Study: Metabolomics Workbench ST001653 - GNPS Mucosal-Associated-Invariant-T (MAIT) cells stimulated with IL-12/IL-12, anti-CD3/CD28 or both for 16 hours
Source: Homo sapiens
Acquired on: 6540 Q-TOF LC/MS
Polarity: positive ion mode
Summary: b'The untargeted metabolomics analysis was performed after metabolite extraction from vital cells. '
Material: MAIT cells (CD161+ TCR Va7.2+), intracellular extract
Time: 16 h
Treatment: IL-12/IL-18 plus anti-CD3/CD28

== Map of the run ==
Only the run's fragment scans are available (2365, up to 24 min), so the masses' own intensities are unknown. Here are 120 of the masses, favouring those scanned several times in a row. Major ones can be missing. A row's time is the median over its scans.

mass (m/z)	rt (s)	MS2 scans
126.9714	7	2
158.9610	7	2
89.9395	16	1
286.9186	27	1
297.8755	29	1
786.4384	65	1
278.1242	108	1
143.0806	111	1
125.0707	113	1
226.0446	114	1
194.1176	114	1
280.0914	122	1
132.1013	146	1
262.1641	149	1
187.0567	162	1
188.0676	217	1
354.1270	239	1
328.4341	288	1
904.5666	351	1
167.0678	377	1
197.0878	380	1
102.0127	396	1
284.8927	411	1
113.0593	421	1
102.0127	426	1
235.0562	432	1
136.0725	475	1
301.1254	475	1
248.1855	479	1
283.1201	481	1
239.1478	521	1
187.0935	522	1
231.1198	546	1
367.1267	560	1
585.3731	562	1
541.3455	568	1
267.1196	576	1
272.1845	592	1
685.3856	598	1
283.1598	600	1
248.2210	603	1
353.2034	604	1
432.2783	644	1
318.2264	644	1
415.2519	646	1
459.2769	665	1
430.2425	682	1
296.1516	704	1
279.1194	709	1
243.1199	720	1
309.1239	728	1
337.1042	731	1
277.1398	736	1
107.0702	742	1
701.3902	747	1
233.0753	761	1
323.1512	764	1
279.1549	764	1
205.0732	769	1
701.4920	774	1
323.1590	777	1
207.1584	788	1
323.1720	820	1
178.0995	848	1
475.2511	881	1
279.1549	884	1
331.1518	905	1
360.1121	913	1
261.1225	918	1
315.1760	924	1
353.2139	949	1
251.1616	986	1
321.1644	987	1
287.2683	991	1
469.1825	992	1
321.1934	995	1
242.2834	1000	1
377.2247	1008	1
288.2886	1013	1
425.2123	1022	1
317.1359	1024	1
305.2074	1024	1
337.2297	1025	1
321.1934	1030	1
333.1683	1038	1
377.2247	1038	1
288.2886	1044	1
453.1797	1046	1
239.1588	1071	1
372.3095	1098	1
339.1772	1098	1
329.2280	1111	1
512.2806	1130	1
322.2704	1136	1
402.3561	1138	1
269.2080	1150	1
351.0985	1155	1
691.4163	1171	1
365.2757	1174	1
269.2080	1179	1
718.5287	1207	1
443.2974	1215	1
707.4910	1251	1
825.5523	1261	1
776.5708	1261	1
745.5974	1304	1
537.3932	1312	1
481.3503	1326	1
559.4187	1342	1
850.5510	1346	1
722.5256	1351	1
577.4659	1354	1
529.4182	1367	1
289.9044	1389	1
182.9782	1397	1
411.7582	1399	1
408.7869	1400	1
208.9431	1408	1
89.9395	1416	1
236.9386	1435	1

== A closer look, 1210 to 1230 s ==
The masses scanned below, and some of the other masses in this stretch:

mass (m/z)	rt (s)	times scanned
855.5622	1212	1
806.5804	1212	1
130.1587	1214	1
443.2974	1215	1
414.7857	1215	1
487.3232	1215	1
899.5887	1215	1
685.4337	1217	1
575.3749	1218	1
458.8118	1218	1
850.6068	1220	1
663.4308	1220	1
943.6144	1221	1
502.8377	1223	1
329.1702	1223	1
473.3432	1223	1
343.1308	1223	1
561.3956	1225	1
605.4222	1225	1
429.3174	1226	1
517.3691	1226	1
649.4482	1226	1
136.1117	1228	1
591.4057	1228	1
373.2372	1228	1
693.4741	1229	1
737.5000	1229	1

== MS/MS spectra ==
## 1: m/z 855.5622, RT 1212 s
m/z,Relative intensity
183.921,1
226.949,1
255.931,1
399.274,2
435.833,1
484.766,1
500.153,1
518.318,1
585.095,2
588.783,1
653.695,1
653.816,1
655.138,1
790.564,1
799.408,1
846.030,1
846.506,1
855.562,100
Tentative composition C41H84NaO16+. Another ion of the same compound would help confirm this.

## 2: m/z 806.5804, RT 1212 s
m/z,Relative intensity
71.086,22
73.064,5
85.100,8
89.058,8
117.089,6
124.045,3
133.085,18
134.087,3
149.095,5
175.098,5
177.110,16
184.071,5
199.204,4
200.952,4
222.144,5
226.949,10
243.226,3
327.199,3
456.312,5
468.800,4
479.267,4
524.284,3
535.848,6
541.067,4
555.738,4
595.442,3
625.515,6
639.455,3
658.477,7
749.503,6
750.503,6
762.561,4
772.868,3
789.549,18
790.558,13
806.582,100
Ion formula C39H84NO15+; adduct and structure open. This scan alone may not settle the call.

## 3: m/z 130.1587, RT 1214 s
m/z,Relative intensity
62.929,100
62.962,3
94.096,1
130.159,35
Tentative composition C8H20N+. Much of the strong signal is not assigned to this ion.

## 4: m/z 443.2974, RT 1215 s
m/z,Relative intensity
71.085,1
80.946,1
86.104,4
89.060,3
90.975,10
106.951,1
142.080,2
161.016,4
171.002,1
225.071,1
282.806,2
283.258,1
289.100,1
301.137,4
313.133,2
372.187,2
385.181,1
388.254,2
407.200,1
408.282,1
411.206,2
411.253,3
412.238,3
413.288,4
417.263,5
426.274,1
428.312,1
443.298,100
Losses from the precursor: CH2O to 413.288. No confident formula. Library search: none.

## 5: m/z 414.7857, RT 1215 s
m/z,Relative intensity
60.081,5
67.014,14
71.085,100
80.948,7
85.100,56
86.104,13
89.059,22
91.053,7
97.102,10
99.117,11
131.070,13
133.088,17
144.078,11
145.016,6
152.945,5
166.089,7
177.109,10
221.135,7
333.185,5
No confident formula. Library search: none.

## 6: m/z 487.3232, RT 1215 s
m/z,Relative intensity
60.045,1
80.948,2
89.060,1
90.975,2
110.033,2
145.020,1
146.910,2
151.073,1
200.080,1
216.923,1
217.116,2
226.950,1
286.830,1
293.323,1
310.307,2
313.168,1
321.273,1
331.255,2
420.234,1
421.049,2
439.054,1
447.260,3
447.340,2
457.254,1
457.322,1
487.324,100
No confident formula. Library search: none.

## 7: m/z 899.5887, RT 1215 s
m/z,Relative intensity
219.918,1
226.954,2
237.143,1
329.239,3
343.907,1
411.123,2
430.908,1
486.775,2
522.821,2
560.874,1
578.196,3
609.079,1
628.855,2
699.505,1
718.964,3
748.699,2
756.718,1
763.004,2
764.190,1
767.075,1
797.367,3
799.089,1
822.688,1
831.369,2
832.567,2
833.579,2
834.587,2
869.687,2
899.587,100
Tentative composition C43H88NaO17+. Another ion of the same compound would help confirm this.

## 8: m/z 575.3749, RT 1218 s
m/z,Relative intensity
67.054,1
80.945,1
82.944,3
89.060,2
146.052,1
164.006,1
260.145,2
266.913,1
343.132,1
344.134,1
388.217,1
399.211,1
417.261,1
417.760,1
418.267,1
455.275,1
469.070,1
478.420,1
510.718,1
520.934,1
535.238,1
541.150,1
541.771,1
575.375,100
Tentative composition C28H56NaO10+. Another ion of the same compound would help confirm this.

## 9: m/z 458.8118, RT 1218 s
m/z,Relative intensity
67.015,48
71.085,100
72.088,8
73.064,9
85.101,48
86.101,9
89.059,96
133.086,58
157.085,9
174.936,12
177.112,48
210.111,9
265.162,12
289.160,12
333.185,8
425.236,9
No confident formula. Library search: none.

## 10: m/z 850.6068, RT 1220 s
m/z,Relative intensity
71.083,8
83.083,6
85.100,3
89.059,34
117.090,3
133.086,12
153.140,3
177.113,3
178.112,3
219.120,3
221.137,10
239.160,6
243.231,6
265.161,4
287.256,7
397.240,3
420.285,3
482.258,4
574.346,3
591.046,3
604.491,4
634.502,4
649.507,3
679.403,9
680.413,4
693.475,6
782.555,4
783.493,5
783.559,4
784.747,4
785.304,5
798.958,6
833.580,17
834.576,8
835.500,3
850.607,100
Tentative composition C41H88NO16+. This scan alone may not settle the call. Confidence 0.73.
Assigned peaks:
  m/z 89.059 C4H9O2+
  m/z 133.086 C6H13O3+
  m/z 177.113 C8H17O4+
  m/z 221.137 C10H21O5+
  m/z 243.231 C15H31O2+
  m/z 287.256 C17H35O3+
  m/z 833.580 C41H85O16+ (NH3 lost)
  m/z 834.576 C40H84NO16+ (CH4 lost)
  m/z 850.607 precursor

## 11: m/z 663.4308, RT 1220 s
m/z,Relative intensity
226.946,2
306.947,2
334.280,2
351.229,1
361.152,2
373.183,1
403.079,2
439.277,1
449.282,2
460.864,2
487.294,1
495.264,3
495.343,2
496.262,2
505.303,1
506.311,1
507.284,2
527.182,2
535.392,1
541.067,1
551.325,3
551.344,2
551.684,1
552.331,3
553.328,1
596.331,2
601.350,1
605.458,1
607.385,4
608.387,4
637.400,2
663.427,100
Tentative composition C32H64NaO12+. Another ion of the same compound would help confirm this.

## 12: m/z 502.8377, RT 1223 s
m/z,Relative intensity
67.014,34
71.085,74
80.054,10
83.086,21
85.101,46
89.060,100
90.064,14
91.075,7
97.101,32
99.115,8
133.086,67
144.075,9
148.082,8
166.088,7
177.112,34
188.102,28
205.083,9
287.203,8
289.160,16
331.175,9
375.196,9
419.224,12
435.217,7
No confident formula. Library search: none.

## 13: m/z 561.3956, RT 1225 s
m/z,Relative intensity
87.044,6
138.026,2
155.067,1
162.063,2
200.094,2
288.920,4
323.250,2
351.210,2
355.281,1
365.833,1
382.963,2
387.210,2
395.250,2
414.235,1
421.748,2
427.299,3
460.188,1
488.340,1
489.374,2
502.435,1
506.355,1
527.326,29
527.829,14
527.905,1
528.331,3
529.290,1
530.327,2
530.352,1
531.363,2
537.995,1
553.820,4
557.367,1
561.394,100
Tentative composition C28H58NaO9+. This scan alone may not settle the call.

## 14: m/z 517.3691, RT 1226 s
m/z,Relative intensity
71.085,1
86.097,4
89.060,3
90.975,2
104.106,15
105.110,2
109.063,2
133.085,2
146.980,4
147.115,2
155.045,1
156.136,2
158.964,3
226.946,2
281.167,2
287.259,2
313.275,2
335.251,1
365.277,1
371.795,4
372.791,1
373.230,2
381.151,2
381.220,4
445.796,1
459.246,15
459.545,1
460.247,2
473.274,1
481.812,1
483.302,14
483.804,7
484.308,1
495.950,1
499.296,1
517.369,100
No confident formula. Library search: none.

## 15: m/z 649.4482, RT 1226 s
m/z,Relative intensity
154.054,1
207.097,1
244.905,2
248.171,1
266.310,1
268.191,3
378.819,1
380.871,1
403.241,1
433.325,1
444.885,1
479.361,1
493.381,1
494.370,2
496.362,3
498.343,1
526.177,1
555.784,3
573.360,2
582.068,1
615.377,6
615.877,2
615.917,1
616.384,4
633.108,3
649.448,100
Tentative composition C32H66NaO11+. Another ion of the same compound would help confirm this.

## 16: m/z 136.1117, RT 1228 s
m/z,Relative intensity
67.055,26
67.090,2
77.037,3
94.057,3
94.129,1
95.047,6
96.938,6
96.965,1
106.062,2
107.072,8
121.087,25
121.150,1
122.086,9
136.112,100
Ion formula C9H14N+; adduct and structure open. This scan alone may not settle the call.

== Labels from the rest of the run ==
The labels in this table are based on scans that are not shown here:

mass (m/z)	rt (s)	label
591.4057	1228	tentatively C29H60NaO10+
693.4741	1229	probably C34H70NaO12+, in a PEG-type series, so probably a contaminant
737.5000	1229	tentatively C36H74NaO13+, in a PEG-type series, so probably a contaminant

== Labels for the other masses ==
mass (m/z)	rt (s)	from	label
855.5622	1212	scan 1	tentatively C41H84NaO16+, in a PEG-type series, so probably a contaminant
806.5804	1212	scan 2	probably C39H84NO15+, in a PEG-type series, so probably a contaminant
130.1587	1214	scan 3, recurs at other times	tentatively C8H20N+ (the spectrum may be mixed) (perhaps background, or a peak's tail)
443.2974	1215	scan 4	not assigned
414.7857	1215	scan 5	not assigned
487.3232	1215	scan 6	not assigned
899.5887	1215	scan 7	tentatively C43H88NaO17+, in a PEG-type series, so probably a contaminant
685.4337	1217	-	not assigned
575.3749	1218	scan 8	tentatively C28H56NaO10+
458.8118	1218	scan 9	not assigned
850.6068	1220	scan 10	tentatively C41H88NO16+, in a PEG-type series, so probably a contaminant
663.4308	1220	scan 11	tentatively C32H64NaO12+
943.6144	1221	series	likely an ethoxylated polymer, one of a series 44.026 Da apart in neutral mass
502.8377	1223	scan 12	not assigned
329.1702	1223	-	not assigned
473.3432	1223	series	likely an ethoxylated polymer, one of a series 44.026 Da apart in neutral mass
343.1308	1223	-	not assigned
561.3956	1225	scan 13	tentatively C28H58NaO9+, in a PEG-type series, so probably a contaminant
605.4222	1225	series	likely an ethoxylated polymer, one of a series 44.026 Da apart in neutral mass
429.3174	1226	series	likely an ethoxylated polymer, one of a series 44.026 Da apart in neutral mass
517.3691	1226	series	likely an ethoxylated polymer, one of a series 44.026 Da apart in neutral mass
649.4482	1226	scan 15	tentatively C32H66NaO11+, in a PEG-type series, so probably a contaminant
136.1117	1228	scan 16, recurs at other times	probably C9H14N+ (perhaps background, or a peak's tail)
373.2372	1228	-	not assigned